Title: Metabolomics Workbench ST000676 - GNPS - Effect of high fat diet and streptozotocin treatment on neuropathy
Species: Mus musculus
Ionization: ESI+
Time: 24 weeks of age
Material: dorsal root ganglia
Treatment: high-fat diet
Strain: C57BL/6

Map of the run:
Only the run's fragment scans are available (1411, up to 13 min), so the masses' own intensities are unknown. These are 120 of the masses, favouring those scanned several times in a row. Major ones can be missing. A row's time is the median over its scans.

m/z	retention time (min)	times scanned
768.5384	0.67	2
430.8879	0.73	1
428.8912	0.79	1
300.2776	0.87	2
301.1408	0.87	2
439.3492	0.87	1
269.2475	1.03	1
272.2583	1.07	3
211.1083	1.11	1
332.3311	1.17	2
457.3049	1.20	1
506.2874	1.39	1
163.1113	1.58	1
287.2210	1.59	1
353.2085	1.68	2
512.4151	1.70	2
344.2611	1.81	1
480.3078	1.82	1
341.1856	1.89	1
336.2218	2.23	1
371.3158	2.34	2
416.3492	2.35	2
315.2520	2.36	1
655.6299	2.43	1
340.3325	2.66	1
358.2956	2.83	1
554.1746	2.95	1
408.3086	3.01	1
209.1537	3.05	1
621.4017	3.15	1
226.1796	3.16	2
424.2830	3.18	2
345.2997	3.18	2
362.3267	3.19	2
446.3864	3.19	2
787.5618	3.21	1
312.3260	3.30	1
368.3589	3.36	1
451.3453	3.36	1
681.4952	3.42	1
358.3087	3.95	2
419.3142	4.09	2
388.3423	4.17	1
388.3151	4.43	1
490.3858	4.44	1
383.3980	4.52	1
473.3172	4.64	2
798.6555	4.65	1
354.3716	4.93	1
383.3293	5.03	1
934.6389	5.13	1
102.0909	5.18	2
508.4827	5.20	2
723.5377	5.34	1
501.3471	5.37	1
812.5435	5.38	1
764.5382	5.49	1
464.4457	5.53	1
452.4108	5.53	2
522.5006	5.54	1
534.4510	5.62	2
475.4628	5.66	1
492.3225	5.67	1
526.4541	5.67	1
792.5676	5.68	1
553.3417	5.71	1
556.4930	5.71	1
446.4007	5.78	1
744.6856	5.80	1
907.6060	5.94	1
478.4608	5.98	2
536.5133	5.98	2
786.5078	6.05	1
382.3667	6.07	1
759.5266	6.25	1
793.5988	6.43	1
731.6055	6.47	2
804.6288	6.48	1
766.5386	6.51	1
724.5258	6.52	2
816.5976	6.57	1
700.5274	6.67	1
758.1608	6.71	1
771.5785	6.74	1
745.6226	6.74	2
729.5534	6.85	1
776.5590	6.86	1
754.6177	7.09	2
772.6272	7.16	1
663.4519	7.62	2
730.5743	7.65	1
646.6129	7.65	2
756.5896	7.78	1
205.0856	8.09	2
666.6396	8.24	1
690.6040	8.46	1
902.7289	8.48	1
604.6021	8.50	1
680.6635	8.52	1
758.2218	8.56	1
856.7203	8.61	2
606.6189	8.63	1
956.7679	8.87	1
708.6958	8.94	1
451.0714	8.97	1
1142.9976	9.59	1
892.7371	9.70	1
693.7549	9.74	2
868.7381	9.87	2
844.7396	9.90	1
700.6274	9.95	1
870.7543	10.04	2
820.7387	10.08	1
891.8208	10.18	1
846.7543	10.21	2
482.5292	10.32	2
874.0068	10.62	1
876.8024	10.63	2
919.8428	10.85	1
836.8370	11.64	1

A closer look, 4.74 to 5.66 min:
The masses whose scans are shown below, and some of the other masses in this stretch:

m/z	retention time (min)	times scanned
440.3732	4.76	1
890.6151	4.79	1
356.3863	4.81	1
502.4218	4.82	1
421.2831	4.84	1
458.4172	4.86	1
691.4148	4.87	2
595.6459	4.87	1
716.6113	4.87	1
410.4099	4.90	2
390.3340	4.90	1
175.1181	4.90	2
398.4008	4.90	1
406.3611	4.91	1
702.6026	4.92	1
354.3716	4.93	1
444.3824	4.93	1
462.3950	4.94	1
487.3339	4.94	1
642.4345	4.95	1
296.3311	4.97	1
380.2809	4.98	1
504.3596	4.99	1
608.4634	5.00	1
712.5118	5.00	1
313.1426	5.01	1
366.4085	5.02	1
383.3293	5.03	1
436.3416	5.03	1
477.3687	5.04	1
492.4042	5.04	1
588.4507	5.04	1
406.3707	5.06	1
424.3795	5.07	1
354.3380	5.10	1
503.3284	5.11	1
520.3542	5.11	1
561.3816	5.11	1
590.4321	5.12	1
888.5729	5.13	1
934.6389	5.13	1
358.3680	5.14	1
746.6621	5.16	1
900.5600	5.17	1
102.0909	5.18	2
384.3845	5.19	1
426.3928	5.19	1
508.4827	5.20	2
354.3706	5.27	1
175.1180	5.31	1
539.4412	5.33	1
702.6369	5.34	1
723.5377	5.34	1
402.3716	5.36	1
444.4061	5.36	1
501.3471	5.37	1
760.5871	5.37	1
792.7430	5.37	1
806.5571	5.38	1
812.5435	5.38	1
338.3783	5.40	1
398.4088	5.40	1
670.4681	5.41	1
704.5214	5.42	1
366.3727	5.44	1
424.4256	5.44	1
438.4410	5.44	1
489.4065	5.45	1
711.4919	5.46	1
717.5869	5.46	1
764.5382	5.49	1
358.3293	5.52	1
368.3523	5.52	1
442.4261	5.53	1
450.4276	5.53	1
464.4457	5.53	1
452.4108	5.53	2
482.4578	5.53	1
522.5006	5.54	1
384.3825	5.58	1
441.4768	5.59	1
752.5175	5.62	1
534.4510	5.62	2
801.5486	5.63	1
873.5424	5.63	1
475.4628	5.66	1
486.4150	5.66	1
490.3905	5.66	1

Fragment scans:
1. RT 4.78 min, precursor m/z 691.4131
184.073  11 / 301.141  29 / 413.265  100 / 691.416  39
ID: Tentative composition C40H60NaO8+. A better scan would help confirm this. Estimated probability 0.64.
Annotated peaks: 413.265: C24H38NaO4+; 691.416: precursor

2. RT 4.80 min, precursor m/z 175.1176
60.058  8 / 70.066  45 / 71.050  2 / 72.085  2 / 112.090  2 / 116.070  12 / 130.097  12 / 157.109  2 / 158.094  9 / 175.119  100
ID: Level 2: Arginine | C6H14N4O2 | [M+H]+ | NC(=N)NCCCC(N)C(=O)O.
Annotated peaks: 116.070: C5H10NO2+ (piece *CCCC(N)C(=O)O); 130.097: C5H12N3O+ loss of CH3NO; 175.119: precursor

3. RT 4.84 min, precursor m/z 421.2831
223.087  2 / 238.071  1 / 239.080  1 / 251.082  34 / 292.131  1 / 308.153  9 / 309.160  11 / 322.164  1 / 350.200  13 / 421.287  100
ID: C27H37N2O2+; most likely C27H36N2O2 as [M+H]+. No structure assigned. Estimated probability 0.98. Likely class: Anthracenes.
Chance of each structure for C27H36N2O2 [M+H]+: 0.14 CCCCCCCCNc1ccc(NCCCCC)c2c1C(=O)c1ccccc1C2=O (in silico); 0.06 1-(2-ethylhexylamino)-4-(pentylamino)anthracene-9,10-dione, CCCCCNc1ccc(NCC(CC)CCCC)c2c1C(=O)c1ccccc1C2=O; 0.04 CCCCC(CC)CNc1ccc(NCCC(C)C)c2c1C(=O)c1ccccc1C2=O; 0.76 none of these
Annotated peaks: 223.087: C14H11N2O+ loss of C13H26O; 251.082: C15H11N2O2+ loss of C12H26; 308.153: C19H20N2O2+•; 309.160: C19H21N2O2+ loss of C8H16; 350.200: C22H26N2O2+•; 421.287: precursor

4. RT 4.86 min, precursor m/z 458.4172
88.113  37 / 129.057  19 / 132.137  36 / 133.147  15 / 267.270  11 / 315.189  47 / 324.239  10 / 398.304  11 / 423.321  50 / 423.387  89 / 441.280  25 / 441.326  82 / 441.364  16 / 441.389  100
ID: Tentative composition C27H56NO4+. A better scan would help confirm this.

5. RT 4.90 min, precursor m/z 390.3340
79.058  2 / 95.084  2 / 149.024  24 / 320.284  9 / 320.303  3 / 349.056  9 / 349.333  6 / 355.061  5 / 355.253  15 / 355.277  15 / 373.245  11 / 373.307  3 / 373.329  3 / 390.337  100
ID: Tentative composition C25H44NO2+. A better scan would help confirm this.

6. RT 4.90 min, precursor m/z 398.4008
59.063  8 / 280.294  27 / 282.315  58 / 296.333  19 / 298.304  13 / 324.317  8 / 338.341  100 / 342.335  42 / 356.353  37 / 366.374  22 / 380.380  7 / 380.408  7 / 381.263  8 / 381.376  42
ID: Candidate ion formulas, none certain: C25H52NO2+, score 0.74. The first would be C25H51NO2 as [M+H]+. Under C25H52NO2+: fragments: 366.374 C24H48NO+, 356.353 C22H46NO2+, 342.335 C21H44NO2+, 338.341 C22H44NO+, 282.315 C19H40N+. Neutral losses: NH3 to 381.376, CH4O to 366.374, C3H6 to 356.353.

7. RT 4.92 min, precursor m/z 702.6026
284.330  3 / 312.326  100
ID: Tentative composition C44H80NO5+. Estimated probability 0.74.
Annotated peaks: 312.326: C20H42NO+

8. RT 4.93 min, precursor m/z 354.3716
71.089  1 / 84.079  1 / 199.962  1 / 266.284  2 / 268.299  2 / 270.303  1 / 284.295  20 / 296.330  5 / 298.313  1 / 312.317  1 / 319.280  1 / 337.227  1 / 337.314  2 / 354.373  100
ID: C23H48NO+; most likely C23H47NO as [M+H]+. No structure assigned. A better scan would help confirm this. Estimated probability 0.80.
Chance of each structure for C23H47NO [M+H]+: 0.18 N-(3-methylbutyl)octadecanamide, CCCCCCCCCCCCCCCCCC(=O)NCCC(C)C; 0.03 amylamine-C18:0, CCCCCCCCCCCCCCCCCC(=O)NCCCCC; 0.79 none of these
Annotated peaks: 266.284: C18H36N+ loss of C5H12O; 268.299: C18H38N+ loss of C5H10O; 284.295: C18H38NO+ loss of C5H10; 296.330: C20H42N+ loss of C3H6O; 354.373: precursor

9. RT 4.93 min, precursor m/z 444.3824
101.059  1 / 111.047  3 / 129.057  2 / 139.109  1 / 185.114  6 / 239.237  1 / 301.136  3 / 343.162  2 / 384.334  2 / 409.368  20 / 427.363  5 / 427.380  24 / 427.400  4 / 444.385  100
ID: Tentative composition C29H50NO2+. Another ion of the same compound would help confirm this. Estimated probability 0.66.
Annotated peaks: 101.059: C5H9O2+; 239.237: C16H31O+; 409.368: C29H47N+•; 427.380: C29H49NO+•; 444.385: precursor

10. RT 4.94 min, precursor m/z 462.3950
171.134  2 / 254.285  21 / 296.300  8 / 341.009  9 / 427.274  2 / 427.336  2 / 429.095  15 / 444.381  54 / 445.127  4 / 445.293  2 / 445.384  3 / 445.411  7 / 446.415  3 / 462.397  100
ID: Candidate ion formulas, none certain: C29H52NO3+, score 0.80. The first would be C29H51NO3 as [M+H]+. Under C29H52NO3+: peaks explained: 444.381 C29H50NO2+, 254.285 C17H36N+.

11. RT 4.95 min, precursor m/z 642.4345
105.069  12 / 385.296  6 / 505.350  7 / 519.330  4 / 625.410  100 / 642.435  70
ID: Tentative composition C38H60NO7+. Estimated probability 0.51.
Chance of each structure for C38H56O7 [M+NH4]+: 0.10 CCCCCCCCCCCCCCCC(=O)OCC(O)C1OC(c2ccc(C)cc2)OC2COC(c3ccc(C)cc3)OC21 (in silico); 0.90 none of these
Annotated peaks: 105.069: C8H9+; 385.296: C22H41O5+; 505.350: C30H49O6+ loss of C8H11NO; 625.410: C38H57O7+ loss of NH3; 642.435: precursor

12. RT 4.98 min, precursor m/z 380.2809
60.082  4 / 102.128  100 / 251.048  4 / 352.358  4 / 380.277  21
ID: Candidate ion formulas, none certain: C22H38NO4+, score 0.09. By mass alone: 102.128 C6H16N+.

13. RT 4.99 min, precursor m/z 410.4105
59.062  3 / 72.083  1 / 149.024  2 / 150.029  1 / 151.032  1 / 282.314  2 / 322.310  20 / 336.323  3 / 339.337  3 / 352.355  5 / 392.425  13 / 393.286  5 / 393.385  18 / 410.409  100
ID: C25H52N3O+; most likely C25H51N3O as [M+H]+. No structure assigned. Estimated probability 0.99. Likely class: Carboximidic acids and derivatives.
Annotated peaks: 282.314: C19H40N+ loss of C6H12N2O; 322.310: C21H40NO+ loss of C4H12N2; 339.337: C21H43N2O+ loss of C4H9N; 393.385: C25H49N2O+ loss of NH3; 410.409: precursor

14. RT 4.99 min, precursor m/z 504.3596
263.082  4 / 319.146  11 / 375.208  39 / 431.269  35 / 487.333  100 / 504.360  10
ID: Tentative composition C30H51NO3P+. Another ion of the same compound would help confirm this. Estimated probability 0.89.
Annotated peaks: 319.146: C18H24O3P+ loss of C12H27N; 375.208: C22H32O3P+ loss of C8H19N; 431.269: C26H40O3P+ loss of C4H11N; 487.333: C30H48O3P+ loss of NH3; 504.360: precursor

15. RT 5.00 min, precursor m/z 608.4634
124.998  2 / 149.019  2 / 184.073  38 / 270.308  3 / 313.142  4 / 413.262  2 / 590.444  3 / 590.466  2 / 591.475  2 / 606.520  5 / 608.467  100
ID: Tentatively the lipid LPC 24:0 (C32H66NO7P, [M+H]+). Estimated probability 0.53.
Annotated peaks: 184.073: C5H15NO4P+; 608.467: precursor

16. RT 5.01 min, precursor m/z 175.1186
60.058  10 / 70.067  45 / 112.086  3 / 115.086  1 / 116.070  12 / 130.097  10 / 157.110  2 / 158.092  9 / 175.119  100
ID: C6H14N4O2, seen as [M+H]+. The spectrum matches Arginine, N=C(N)NCCCC(N)C(=O)O (MSI level 2). Class: Organic acids and derivatives > Carboxylic acids and derivatives.
Annotated peaks: 112.086: C5H10N3+ loss of CH5NO2; 115.086: C5H11N2O+ loss of CH4N2O; 116.070: C5H10NO2+ (piece *CCCC(N)C(=O)O); 130.097: C5H12N3O+ loss of CH3NO; 158.092: C6H12N3O2+ loss of NH3; 175.119: precursor

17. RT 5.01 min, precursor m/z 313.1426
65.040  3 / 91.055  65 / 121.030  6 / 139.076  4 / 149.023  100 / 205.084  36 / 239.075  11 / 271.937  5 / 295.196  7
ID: Likely Benzyl butyl phthalate, CCCCOC(=O)c1ccccc1C(=O)OCc1ccccc1 or a close isomer (C19H20O4, [M+H]+). Estimated probability 0.80. Likely class: Benzene and substituted derivatives. A better scan would help confirm this.
Annotated peaks: 91.055: C7H7+; 149.023: C8H5O3+ loss of C11H16O

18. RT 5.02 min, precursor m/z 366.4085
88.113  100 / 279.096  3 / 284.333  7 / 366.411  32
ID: Tentative composition C25H52N+. Estimated probability 0.59.
Annotated peaks: 88.113: C5H14N+; 366.411: precursor

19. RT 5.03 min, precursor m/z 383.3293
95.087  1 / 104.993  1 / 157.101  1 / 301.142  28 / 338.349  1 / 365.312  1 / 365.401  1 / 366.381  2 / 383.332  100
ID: Tentative composition C27H43O+. The call may need more than this one scan.

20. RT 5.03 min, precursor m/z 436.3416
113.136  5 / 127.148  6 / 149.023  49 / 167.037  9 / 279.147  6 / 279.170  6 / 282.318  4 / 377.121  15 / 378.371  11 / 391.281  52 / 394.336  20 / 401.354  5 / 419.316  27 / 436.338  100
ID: Neutral losses: NH3 to 419.316. By mass alone: 127.148 C9H19+.

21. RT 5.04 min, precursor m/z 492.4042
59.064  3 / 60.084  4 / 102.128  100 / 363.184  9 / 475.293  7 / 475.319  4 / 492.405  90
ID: Tentative composition C30H54NO4+. A better scan would help confirm this. Estimated probability 0.80.

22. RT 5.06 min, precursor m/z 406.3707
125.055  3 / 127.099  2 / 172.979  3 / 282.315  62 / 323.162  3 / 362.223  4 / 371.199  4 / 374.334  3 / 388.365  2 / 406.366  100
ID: C26H48NO2+; most likely C26H47NO2 as [M+H]+. No structure assigned. A better scan would help confirm this. Estimated probability 0.81.
Annotated peaks: 282.315: C19H40N+ loss of C7H8O2; 406.366: precursor

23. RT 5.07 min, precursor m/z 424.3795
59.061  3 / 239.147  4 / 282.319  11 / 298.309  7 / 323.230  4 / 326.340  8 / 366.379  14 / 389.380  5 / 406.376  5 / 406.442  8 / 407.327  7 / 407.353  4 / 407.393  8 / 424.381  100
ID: Tentative composition C26H50NO3+. A better scan would help confirm this.

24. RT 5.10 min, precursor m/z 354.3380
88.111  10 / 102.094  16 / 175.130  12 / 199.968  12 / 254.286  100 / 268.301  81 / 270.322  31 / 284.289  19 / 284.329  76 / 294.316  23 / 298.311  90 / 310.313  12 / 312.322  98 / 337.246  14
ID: Tentative composition C22H44NO2+. A better scan would help confirm this.

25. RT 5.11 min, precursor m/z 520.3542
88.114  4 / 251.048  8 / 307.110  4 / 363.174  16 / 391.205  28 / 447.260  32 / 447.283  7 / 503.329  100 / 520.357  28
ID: C30H51NO4P+; most likely C30H47O4P as [M+NH4]+. No structure assigned. Estimated probability 0.86.
Chance of each structure for C30H47O4P [M+NH4]+: 0.46 bis(2,4-ditert-butylphenyl) ethyl phosphate, CCOP(=O)(Oc1ccc(C(C)(C)C)cc1C(C)(C)C)Oc1ccc(C(C)(C)C)cc1C(C)(C)C; 0.04 bis(4-nonylphenyl) hydrogen phosphate, CCCCCCCCCc1ccc(OP(=O)(O)Oc2ccc(CCCCCCCCC)cc2)cc1; 0.50 none of these
Annotated peaks: 307.110: C16H20O4P+; 363.174: C20H28O4P+ loss of C10H23N; 391.205: C22H32O4P+ loss of C8H19N; 503.329: C30H48O4P+ loss of NH3; 520.357: precursor

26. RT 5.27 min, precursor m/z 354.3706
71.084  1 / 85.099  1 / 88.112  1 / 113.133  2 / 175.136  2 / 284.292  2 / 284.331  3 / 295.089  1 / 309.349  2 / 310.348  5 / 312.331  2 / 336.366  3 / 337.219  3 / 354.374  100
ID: Tentative composition C23H48NO+. A better scan would help confirm this.

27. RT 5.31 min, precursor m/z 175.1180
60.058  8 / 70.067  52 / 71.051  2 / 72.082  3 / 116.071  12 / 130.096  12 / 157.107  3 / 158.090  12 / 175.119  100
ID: The ion is C6H15N4O2+. A better scan would help confirm this.

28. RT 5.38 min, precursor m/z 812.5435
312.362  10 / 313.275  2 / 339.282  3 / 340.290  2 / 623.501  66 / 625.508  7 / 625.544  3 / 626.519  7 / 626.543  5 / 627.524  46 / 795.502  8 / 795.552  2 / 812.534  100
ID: Level 3: PG 38:6 | C44H75O10P | [M+NH4]+.
Annotated peaks: 312.362: C21H46N+; 812.534: precursor

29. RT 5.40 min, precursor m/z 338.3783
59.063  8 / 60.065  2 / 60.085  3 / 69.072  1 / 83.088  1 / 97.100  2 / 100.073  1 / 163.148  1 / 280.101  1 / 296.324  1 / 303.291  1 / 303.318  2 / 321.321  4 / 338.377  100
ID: By mass alone: 97.100 C7H13+.

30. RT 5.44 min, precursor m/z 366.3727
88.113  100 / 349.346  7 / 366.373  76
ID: The ion is C24H48NO+. Estimated probability 1.00.
Annotated peaks: 88.113: C5H14N+; 349.346: C24H45O+ loss of NH3; 366.373: precursor

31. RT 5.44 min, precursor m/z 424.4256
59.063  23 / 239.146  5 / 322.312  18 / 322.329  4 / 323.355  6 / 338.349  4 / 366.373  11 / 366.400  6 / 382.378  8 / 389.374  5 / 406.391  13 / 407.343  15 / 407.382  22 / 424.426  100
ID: Neutral losses: C3H6 to 382.378.

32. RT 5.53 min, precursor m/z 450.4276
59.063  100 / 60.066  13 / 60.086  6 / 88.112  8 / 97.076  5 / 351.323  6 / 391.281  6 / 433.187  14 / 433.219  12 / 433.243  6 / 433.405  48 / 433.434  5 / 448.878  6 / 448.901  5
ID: Tentative composition C29H56NO2+.

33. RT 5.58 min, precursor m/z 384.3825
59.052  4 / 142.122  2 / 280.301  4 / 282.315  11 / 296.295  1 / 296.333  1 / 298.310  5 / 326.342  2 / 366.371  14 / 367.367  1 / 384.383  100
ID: The ion is C24H50NO2+. Estimated probability 0.99.
Annotated peaks: 142.122: C8H16NO+; 280.301: C19H38N+ loss of C5H12O2; 282.315: C19H40N+ loss of C5H10O2; 296.295: C19H38NO+ loss of C5H12O; 298.310: C19H40NO+ loss of C5H10O; 326.342: C21H44NO+ loss of C3H6O; 366.371: C24H48NO+ loss of H2O; 384.383: precursor

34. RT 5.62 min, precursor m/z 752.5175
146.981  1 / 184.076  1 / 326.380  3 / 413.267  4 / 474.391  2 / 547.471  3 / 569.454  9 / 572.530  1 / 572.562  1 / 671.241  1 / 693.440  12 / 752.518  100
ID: The ion is C40H76NNaO8P+. Estimated probability 0.98. Likely class: Glycerophospholipids.
Annotated peaks: 146.981: C2H5NaO4P+; 184.076: C12H10NO+; 326.380: C22H48N+; 572.562: C35H74NO4+ loss of C5H2NaO4P; 752.518: precursor

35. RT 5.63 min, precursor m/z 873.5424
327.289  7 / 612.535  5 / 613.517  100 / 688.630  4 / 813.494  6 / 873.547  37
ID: [M+H]+ of PI 37:4, C46H81O13P. Estimated probability 0.98.
Annotated peaks: 327.289: C20H39O3+; 613.517: C40H69O4+; 813.494: C43H74O12P+ loss of C3H8O; 873.547: precursor

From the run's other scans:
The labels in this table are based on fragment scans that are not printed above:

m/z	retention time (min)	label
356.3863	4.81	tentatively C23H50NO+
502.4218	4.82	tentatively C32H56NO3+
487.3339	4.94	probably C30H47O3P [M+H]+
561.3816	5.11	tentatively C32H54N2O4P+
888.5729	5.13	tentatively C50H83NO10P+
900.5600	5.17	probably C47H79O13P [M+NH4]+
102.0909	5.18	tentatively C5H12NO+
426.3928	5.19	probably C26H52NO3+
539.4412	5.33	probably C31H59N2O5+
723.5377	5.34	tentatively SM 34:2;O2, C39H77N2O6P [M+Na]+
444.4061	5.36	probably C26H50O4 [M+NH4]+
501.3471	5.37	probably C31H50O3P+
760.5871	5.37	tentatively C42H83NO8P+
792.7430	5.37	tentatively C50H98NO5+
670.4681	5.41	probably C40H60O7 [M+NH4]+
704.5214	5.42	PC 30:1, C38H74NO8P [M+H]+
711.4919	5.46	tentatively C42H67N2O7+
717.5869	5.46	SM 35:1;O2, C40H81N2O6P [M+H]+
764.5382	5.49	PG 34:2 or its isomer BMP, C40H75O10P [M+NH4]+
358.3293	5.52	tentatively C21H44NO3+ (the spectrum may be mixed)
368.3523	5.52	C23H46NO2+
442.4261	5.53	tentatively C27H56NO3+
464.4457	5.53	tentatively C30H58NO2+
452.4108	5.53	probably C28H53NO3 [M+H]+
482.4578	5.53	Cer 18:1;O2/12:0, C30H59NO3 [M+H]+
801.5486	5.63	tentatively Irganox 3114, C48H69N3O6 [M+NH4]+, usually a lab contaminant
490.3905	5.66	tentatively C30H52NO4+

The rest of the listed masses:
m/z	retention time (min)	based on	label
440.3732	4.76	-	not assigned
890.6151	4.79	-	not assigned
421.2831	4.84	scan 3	probably C27H36N2O2 [M+H]+
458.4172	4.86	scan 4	tentatively C27H56NO4+
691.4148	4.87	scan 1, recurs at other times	tentatively C40H60NaO8+ (perhaps background, or a peak's tail)
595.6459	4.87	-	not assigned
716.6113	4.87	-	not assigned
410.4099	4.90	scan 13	probably C25H51N3O [M+H]+
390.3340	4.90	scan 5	tentatively C25H44NO2+
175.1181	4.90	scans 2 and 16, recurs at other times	putatively Arginine, C6H14N4O2 [M+H]+ (perhaps background, or a peak's tail)
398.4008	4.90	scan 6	not assigned
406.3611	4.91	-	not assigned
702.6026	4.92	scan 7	tentatively C44H80NO5+
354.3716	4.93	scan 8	probably C23H47NO [M+H]+
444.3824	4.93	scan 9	tentatively C29H50NO2+
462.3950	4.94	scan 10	not assigned
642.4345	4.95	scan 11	tentatively C38H60NO7+
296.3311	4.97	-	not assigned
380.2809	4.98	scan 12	not assigned
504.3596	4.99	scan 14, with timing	probably [M+NH4]+ of the molecule that gives 487.3339 (C30H47O3P)
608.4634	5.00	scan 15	tentatively LPC 24:0, C32H66NO7P [M+H]+
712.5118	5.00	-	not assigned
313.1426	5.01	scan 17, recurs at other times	likely Benzyl butyl phthalate or an isomer, C19H20O4 [M+H]+, usually a lab contaminant (perhaps background, or a peak's tail)
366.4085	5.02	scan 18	tentatively C25H52N+
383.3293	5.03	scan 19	tentatively C27H43O+
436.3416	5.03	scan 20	not assigned
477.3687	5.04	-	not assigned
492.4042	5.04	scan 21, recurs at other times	tentatively C30H54NO4+ (perhaps background, or a peak's tail)
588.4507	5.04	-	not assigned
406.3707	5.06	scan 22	probably C26H47NO2 [M+H]+
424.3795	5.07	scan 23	tentatively C26H50NO3+
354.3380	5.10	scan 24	tentatively C22H44NO2+
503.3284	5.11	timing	probably [M+H]+ of the molecule that gives 520.3542 (C30H47O4P)
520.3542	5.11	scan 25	probably C30H47O4P [M+NH4]+
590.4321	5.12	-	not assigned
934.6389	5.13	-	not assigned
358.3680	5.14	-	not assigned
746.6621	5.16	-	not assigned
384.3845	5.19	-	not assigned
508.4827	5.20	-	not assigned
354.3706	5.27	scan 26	tentatively C23H48NO+
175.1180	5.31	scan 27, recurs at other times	probably C6H15N4O2+ (perhaps background, or a peak's tail)
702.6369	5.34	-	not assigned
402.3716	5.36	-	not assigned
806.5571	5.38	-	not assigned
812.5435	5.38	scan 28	PG 38:6 or its isomer BMP, C44H75O10P [M+NH4]+
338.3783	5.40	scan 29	not assigned
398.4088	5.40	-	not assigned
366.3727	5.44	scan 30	C24H48NO+
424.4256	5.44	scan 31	not assigned
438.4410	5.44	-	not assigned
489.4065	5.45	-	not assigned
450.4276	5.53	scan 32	tentatively C29H56NO2+
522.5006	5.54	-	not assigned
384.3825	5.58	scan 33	C24H50NO2+
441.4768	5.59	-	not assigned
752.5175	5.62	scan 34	C40H76NNaO8P+
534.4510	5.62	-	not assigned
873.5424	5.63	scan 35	PI 37:4, C46H81O13P [M+H]+
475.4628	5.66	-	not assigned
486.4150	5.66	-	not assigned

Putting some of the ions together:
- At 4.94 min, 2 masses probably come from one molecule, C30H47O3P: 487.3339 [M+H]+ and 504.3596 [M+NH4]+.
- At 5.11 min, 2 masses probably come from one molecule, C30H47O4P: 520.3542 [M+NH4]+ and 503.3284 [M+H]+.